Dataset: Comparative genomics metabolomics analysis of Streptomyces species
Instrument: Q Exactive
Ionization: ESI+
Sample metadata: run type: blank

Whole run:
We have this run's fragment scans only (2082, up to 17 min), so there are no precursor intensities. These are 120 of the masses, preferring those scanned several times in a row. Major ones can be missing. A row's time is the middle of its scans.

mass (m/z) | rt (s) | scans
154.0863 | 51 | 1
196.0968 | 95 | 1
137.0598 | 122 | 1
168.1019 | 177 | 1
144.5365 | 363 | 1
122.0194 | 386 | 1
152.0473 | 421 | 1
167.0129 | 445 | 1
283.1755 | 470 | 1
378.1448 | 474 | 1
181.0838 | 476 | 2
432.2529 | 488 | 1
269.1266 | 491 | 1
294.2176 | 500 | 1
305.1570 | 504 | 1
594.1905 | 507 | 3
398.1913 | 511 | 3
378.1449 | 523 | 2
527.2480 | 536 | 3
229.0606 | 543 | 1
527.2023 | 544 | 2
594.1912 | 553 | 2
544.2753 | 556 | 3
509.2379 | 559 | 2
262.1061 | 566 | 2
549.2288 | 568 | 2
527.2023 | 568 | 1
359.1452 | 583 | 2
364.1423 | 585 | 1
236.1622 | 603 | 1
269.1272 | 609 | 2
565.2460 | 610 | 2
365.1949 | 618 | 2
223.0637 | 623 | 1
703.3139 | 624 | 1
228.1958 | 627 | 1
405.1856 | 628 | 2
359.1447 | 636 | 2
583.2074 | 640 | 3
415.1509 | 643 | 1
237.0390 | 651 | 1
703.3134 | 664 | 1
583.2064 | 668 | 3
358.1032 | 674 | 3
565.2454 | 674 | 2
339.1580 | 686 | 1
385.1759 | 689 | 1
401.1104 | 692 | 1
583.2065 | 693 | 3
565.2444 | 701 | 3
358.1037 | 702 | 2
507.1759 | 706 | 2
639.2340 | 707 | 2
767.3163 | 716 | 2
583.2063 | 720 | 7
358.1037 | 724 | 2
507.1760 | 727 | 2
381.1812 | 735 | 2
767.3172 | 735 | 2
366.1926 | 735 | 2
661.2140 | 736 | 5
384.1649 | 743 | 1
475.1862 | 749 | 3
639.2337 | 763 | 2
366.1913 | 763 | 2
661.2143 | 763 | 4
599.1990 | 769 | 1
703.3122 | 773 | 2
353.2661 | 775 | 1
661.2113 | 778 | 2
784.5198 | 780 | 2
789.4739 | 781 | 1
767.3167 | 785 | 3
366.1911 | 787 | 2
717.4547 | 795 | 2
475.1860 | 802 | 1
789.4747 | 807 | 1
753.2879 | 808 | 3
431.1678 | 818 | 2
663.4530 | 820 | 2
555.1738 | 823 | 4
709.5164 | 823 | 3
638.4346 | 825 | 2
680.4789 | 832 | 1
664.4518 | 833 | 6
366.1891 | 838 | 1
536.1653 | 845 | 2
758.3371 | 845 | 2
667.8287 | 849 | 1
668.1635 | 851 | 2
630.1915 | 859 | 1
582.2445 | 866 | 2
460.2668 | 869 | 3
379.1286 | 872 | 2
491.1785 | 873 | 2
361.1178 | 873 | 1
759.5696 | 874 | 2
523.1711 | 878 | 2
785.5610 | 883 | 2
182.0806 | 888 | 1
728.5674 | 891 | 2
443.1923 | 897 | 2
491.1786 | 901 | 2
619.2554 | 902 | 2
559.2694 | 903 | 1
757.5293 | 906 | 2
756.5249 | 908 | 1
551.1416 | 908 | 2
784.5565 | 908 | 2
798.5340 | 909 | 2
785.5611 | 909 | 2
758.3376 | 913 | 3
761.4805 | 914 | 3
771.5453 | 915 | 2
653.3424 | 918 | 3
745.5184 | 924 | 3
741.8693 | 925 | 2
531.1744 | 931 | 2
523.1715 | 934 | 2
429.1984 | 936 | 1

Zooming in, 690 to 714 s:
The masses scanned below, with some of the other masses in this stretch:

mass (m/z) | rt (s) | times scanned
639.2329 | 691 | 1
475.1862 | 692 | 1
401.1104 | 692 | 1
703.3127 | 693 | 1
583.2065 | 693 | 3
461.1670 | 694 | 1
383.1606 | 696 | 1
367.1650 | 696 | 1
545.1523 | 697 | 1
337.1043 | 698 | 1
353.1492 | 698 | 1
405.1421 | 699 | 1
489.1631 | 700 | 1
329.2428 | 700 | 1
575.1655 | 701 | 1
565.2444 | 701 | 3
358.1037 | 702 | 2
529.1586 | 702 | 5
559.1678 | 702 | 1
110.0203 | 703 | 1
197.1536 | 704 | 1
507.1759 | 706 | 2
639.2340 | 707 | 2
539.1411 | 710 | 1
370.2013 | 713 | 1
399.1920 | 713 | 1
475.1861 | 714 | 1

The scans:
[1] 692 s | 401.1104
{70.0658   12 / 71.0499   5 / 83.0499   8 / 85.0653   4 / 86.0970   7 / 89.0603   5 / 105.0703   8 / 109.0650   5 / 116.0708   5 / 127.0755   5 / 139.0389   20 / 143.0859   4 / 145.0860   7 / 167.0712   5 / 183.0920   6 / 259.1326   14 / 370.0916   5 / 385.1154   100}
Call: Low-mass fragments fit 167.0712 C9H11O3+, 145.0860 C7H13O3+, 116.0708 C5H10NO2+, 105.0703 C8H9+, 89.0603 C4H9O2+, 86.0970 C5H12N+, 83.0499 C5H7O+, 71.0499 C4H7O+, 70.0658 C4H8N+.

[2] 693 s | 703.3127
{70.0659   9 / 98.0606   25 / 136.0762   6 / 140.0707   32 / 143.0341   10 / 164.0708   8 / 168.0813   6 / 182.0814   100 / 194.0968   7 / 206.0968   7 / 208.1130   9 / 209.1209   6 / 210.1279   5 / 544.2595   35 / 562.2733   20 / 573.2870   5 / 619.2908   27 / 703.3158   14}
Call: Ranked ion formulas (unconfirmed): C38H44FN4O8+ 0.84. The first would be C38H43FN4O8 as [M+H]+. Under C38H44FN4O8+: peaks explained: 210.1279 C15H16N+, 209.1209 C10H14FN4+, 206.0968 C15H12N+, 194.0968 C14H12N+, 182.0814 C9H12NO3+, 168.0813 C12H10N+, 164.0708 C9H10NO2+, 143.0341 C6H7O4+, 140.0707 C7H10NO2+, 98.0606 C5H8NO+, 70.0659 C4H8N+.

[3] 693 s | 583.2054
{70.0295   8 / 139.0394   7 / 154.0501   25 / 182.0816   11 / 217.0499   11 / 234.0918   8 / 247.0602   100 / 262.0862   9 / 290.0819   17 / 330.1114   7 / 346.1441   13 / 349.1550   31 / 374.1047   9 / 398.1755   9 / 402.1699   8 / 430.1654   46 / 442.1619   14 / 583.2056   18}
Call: Low-mass fragments fit 154.0501 C7H8NO3+, 139.0394 C7H7O3+, 70.0295 C3H4NO+. Ranked ion formulas (unconfirmed): C31H32N2NaO8+ 0.14.

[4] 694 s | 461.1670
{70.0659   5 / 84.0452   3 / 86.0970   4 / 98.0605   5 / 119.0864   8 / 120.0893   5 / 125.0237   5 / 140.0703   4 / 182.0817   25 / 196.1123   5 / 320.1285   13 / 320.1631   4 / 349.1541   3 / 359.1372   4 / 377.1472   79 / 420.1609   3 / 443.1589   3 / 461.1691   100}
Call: Ranked ion formulas (unconfirmed): C21H25N4O8+ 0.68. The first would be C21H24N4O8 as [M+H]+. Under C21H25N4O8+: peaks explained: 443.1589 C21H23N4O7+, 377.1472 C17H21N4O6+, 320.1285 C20H18NO3+, 196.1123 C14H14N+, 182.0817 C9H12NO3+, 140.0703 C7H10NO2+, 125.0237 C6H5O3+, 119.0864 C9H11+, 98.0605 C5H8NO+, 86.0970 C5H12N+, 70.0659 C4H8N+.

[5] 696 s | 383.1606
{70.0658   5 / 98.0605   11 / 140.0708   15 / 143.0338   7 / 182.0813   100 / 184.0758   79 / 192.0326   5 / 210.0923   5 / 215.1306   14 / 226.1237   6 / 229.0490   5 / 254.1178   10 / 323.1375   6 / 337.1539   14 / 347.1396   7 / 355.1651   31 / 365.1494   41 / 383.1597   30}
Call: Ion C21H23N2O5+; neutral C21H22N2O5, RDBE 12; structure open.
Peak formulas, by exact mass: 70.0658 C4H8N+; 98.0605 C5H8NO+; 140.0708 C7H10NO2+; 143.0338 C6H7O4+; 182.0813 C9H12NO3+; 184.0758 C12H10NO+ loss of C9H13NO4; 210.0923 C14H12NO+ loss of C7H11NO4; 215.1306 C14H17NO+•; 226.1237 C15H16NO+ loss of C6H7NO4; 254.1178 C16H16NO2+ loss of C5H7NO3; 347.1396 C21H19N2O3+ loss of 2 H2O; 355.1651 C20H23N2O4+ loss of CO; 365.1494 C21H21N2O4+ loss of H2O; 383.1597 C21H23N2O5+ (precursor)

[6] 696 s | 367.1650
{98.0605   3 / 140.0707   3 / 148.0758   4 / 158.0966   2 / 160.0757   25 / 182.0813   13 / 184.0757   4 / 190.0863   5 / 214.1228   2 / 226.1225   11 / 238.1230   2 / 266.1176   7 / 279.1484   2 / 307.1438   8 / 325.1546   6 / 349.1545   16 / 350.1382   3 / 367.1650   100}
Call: Ion formula C21H23N2O4+; adduct and structure open. Estimated probability 1.00.
Peak formulas, by exact mass: 98.0605 C5H8NO+; 140.0707 C7H10NO2+; 148.0758 C9H10NO+; 158.0966 C11H12N+; 160.0757 C10H10NO+; 182.0813 C9H12NO3+ loss of C12H11NO; 184.0757 C12H10NO+ loss of C9H13NO3; 190.0863 C11H12NO2+ loss of C10H11NO2; 214.1228 C14H16NO+ loss of C7H7NO3; 226.1225 C15H16NO+ loss of C6H7NO3; 238.1230 C16H16NO+ loss of C5H7NO3; 266.1176 C17H16NO2+ loss of C4H7NO2; 307.1438 C19H19N2O2+ loss of C2H4O2; 325.1546 C19H21N2O3+ loss of C2H2O; 349.1545 C21H21N2O3+ loss of H2O; 367.1650 C21H23N2O4+ (precursor)

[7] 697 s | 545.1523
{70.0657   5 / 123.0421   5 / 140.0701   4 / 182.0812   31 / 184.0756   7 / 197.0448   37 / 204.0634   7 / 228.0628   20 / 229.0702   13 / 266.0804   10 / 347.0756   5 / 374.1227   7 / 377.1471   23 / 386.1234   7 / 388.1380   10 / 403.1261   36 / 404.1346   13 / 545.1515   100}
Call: Precursor loses C2H8NO4P to 404.1346. Low-mass fragments fit 70.0657 C4H8N+.

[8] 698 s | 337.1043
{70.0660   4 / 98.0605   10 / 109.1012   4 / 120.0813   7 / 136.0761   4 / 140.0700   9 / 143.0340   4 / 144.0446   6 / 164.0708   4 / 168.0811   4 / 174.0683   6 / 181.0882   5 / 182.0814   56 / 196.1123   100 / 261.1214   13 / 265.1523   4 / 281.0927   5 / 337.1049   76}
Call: Tentative composition C18H18NaO5+. The call may need more than this one scan. Much of the strong signal is not assigned to this ion.

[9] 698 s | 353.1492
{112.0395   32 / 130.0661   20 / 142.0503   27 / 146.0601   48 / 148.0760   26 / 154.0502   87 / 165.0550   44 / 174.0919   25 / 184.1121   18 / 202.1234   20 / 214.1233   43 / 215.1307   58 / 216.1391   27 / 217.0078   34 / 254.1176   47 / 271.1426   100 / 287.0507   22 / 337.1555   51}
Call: C20H21N2O4+; most likely C20H20N2O4 as [M+H]+. No structure assigned. Estimated probability 0.77.
Peak formulas, by exact mass: 112.0395 C5H6NO2+; 130.0661 C9H8N+; 142.0503 C6H8NO3+; 146.0601 C9H8NO+; 148.0760 C9H10NO+; 154.0502 C7H8NO3+ loss of C13H13NO; 165.0550 C9H9O3+ loss of C11H12N2O; 174.0919 C11H12NO+ loss of C9H9NO3; 184.1121 C13H14N+ loss of C7H7NO4; 202.1234 C13H16NO+ loss of C7H5NO3; 214.1233 C14H16NO+ loss of C6H5NO3; 215.1307 C14H17NO+•; 216.1391 C14H18NO+ loss of C6H3NO3; 254.1176 C16H16NO2+ loss of C4H5NO2

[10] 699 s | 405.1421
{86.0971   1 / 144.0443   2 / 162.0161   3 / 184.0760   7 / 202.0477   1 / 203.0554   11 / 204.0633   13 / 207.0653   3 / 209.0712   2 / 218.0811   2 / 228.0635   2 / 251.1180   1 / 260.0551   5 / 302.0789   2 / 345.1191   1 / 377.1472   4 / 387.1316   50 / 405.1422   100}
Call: C21H22N2NaO5+; most likely C21H22N2O5 as [M+Na]+. No structure assigned. This scan alone may not settle the call. Estimated probability 0.71.
Peak formulas, by exact mass: 144.0443 C9H6NO+; 162.0161 C6H5NNaO3+; 184.0760 C12H10NO+; 203.0554 C9H10NNaO3+•; 204.0633 C9H11NNaO3+; 207.0653 C11H11O4+ loss of C10H11N2NaO; 260.0551 C13H10NO5+ loss of C8H12NNa; 377.1472 C20H22N2NaO4+ loss of CO; 387.1316 C21H20N2NaO4+ loss of H2O; 405.1422 C21H22N2NaO5+ (precursor)

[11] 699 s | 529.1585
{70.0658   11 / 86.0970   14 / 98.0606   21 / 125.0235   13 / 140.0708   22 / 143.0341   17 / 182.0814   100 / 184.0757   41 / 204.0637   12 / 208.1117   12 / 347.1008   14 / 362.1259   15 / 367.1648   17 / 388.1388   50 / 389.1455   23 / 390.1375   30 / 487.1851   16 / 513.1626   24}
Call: Low-mass fragments fit 140.0708 C7H10NO2+, 125.0235 C6H5O3+, 98.0606 C5H8NO+, 86.0970 C5H12N+, 70.0658 C4H8N+.

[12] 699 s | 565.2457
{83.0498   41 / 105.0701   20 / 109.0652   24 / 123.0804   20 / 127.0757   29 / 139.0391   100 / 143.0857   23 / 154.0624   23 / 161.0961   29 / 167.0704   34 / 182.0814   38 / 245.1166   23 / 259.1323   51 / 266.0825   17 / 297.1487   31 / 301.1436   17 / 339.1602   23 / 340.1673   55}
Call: Low-mass fragments fit 143.0857 C11H11+, 139.0391 C7H7O3+, 127.0757 C7H11O2+, 123.0804 C8H11O+, 109.0652 C7H9O+, 105.0701 C8H9+, 83.0498 C5H7O+. Ranked ion formulas (unconfirmed): C33H38KN2O4+ 0.10.

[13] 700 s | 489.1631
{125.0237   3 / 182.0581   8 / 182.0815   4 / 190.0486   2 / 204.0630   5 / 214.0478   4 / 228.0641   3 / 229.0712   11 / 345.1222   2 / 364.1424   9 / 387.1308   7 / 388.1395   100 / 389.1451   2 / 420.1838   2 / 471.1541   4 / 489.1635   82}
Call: C25H26N2NaO7+; most likely C25H26N2O7 as [M+Na]+. No structure assigned. Estimated probability 0.78.
Peak formulas, by exact mass: 182.0581 C10H9NNaO+; 204.0630 C9H11NNaO3+; 229.0712 C10H13O6+; 388.1395 C20H22NO7+ loss of C5H4NNa; 489.1635 C25H26N2NaO7+ (precursor)

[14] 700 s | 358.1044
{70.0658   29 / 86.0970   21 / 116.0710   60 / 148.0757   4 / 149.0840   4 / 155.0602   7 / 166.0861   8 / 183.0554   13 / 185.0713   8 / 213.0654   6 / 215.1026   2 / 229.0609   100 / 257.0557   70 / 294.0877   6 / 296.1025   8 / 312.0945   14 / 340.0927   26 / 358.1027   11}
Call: C17H16N3O6+; most likely C17H15N3O6 as [M+H]+. No structure assigned. Estimated probability 0.99. Class: Harmala alkaloids.
Peak formulas, by exact mass: 70.0658 C4H8N+; 116.0710 C5H10NO2+; 155.0602 C10H7N2+; 166.0861 C9H12NO2+ loss of C8H4N2O4; 183.0554 C11H7N2O+ loss of C6H9NO5; 185.0713 C11H9N2O+ loss of C6H7NO5; 229.0609 C12H9N2O3+ loss of C5H7NO3; 257.0557 C13H9N2O4+ loss of C4H7NO2; 294.0877 C16H12N3O3+ loss of CH2O2 + H2O; 340.0927 C17H14N3O5+ loss of H2O; 358.1027 C17H16N3O6+ (precursor)

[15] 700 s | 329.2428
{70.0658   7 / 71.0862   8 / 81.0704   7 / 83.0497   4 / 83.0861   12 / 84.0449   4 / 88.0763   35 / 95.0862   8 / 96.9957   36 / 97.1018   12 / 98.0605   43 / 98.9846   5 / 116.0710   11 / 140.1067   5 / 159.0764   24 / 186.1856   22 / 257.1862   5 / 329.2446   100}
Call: Low-mass fragments fit 159.0764 C6H11N2O3+, 116.0710 C5H10NO2+, 98.0605 C5H8NO+, 97.1018 C7H13+, 95.0862 C7H11+, 88.0763 C4H10NO+, 84.0449 C4H6NO+, 83.0861 C6H11+, 83.0497 C5H7O+, 81.0704 C6H9+, 71.0862 C5H11+, 70.0658 C4H8N+.

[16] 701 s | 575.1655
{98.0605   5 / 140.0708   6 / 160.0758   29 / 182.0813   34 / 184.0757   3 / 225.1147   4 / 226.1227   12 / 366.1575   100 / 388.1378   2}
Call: Low-mass fragments fit 140.0708 C7H10NO2+. Ranked ion formulas (unconfirmed): C30H27N2O10+ 0.23.

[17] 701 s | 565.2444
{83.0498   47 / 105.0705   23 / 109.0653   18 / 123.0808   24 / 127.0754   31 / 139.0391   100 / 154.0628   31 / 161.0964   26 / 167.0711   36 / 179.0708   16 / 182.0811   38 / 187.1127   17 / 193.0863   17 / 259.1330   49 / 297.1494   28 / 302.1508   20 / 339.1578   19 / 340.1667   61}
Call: Low-mass fragments fit 167.0711 C9H11O3+, 139.0391 C7H7O3+, 127.0754 C7H11O2+, 123.0808 C8H11O+, 109.0653 C7H9O+, 105.0705 C8H9+, 83.0498 C5H7O+. Ranked ion formulas (unconfirmed): C33H33N4O5+ 0.09.

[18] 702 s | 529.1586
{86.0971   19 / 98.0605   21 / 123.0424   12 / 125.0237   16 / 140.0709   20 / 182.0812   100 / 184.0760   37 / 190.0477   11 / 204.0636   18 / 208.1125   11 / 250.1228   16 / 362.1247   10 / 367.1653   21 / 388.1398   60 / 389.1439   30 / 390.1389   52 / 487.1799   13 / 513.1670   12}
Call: Precursor loses C2H8NO4P to 388.1398. Low-mass fragments fit 140.0709 C7H10NO2+, 125.0237 C6H5O3+, 98.0605 C5H8NO+, 86.0971 C5H12N+.

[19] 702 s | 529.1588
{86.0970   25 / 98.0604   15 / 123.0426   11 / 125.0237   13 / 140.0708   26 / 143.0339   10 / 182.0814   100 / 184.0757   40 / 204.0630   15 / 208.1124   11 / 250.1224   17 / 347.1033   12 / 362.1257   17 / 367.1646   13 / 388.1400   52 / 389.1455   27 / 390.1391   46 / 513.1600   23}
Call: Precursor loses C2H8NO4P to 388.1400. Low-mass fragments fit 140.0708 C7H10NO2+, 125.0237 C6H5O3+, 98.0604 C5H8NO+, 86.0970 C5H12N+.

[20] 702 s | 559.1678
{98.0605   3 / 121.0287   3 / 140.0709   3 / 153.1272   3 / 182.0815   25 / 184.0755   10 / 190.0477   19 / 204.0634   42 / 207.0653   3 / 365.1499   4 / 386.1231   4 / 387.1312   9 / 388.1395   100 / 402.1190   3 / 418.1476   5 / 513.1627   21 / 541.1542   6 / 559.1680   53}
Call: Precursor loses CH2O2 to 513.1627. Ranked ion formulas (unconfirmed): C28H28N2NaO9+ 0.11.

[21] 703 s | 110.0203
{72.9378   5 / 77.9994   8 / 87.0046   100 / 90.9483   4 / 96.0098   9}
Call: Likely inorganic or metal-containing ion. This scan alone may not settle the call. Estimated probability 0.90.

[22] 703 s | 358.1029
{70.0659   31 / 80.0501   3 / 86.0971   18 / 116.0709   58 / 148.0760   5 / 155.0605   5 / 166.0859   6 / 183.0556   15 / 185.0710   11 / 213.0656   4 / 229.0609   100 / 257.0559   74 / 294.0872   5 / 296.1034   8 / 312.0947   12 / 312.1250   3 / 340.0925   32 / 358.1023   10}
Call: C17H16N3O6+; most likely C17H15N3O6 as [M+H]+. No structure assigned. Estimated probability 0.99. Class: Harmala alkaloids.
Peak formulas, by exact mass: 70.0659 C4H8N+; 116.0709 C5H10NO2+; 148.0760 C9H10NO+; 155.0605 C10H7N2+; 166.0859 C9H12NO2+ loss of C8H4N2O4; 183.0556 C11H7N2O+ loss of C6H9NO5; 185.0710 C11H9N2O+ loss of C6H7NO5; 229.0609 C12H9N2O3+ loss of C5H7NO3; 257.0559 C13H9N2O4+ loss of C4H7NO2; 294.0872 C16H12N3O3+ loss of CH2O2 + H2O; 296.1034 C16H14N3O3+ loss of CH2O3; 340.0925 C17H14N3O5+ loss of H2O; 358.1023 C17H16N3O6+ (precursor)

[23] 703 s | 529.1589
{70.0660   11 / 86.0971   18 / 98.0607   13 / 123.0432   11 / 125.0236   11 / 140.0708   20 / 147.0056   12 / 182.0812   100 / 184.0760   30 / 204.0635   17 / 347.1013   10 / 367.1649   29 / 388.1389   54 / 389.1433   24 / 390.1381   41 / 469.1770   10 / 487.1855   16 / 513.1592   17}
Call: Low-mass fragments fit 140.0708 C7H10NO2+, 125.0236 C6H5O3+, 98.0607 C5H8NO+, 86.0971 C5H12N+, 70.0660 C4H8N+.

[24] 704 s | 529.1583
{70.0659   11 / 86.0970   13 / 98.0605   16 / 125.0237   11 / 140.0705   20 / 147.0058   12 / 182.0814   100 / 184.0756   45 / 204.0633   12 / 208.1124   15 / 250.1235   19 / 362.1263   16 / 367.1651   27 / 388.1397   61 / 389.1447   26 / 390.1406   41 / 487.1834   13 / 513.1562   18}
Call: Precursor loses C2H8NO4P to 388.1397. Low-mass fragments fit 125.0237 C6H5O3+, 98.0605 C5H8NO+, 86.0970 C5H12N+, 70.0659 C4H8N+. Ranked ion formulas (unconfirmed): C27H26N2NaO8+ 0.12.

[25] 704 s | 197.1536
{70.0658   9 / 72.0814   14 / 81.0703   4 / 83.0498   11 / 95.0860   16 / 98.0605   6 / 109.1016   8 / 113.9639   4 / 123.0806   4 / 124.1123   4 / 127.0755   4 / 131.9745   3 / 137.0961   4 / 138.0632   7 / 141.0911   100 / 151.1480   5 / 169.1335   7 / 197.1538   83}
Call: C12H21O2+; most likely C12H20O2 as [M+H]+. No structure assigned. Estimated probability 0.95.
Peak formulas, by exact mass: 83.0498 C5H7O+ loss of C7H14O; 95.0860 C7H11+ loss of C5H10O2; 109.1016 C8H13+ loss of C4H8O2; 123.0806 C8H11O+ loss of C4H10O; 141.0911 C8H13O2+ loss of C4H8; 151.1480 C11H19+ loss of CH2O2; 197.1538 C12H21O2+ (precursor)

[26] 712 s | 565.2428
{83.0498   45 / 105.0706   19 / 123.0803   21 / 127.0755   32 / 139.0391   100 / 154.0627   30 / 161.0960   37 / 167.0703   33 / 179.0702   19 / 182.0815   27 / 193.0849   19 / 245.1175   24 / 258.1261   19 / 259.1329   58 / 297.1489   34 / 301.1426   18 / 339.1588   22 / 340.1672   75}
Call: Low-mass fragments fit 139.0391 C7H7O3+, 127.0755 C7H11O2+, 105.0706 C8H9+, 83.0498 C5H7O+. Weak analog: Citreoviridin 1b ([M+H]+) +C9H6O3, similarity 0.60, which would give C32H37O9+.

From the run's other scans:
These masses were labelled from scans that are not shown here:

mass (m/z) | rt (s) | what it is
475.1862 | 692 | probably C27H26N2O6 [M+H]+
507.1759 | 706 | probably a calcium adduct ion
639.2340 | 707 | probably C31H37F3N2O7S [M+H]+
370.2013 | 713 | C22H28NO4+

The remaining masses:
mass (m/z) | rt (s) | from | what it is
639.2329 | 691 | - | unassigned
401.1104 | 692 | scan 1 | unassigned
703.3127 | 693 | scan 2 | unassigned
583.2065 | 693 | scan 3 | unassigned
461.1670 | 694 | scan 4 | unassigned
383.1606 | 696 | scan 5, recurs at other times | C21H23N2O5+ (perhaps background, or a peak's tail)
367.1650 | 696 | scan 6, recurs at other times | C21H23N2O4+ (perhaps background, or a peak's tail)
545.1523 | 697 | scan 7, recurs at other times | unassigned (perhaps background, or a peak's tail)
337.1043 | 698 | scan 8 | tentatively C18H18NaO5+ (the spectrum may be mixed)
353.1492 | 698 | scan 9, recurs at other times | probably C20H20N2O4 [M+H]+ (perhaps background, or a peak's tail)
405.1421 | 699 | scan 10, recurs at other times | probably C21H22N2O5 [M+Na]+ (perhaps background, or a peak's tail)
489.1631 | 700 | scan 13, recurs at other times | probably C25H26N2O7 [M+Na]+ (perhaps background, or a peak's tail)
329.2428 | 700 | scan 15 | unassigned
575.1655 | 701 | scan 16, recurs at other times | unassigned (perhaps background, or a peak's tail)
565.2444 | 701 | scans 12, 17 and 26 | unassigned
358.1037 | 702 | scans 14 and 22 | probably C17H15N3O6 [M+H]+
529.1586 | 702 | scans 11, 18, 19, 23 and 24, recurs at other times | unassigned (perhaps background, or a peak's tail)
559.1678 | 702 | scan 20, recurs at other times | unassigned (perhaps background, or a peak's tail)
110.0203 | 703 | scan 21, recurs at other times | probably an inorganic or metal-containing ion (perhaps background, or a peak's tail)
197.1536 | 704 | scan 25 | probably C12H20O2 [M+H]+
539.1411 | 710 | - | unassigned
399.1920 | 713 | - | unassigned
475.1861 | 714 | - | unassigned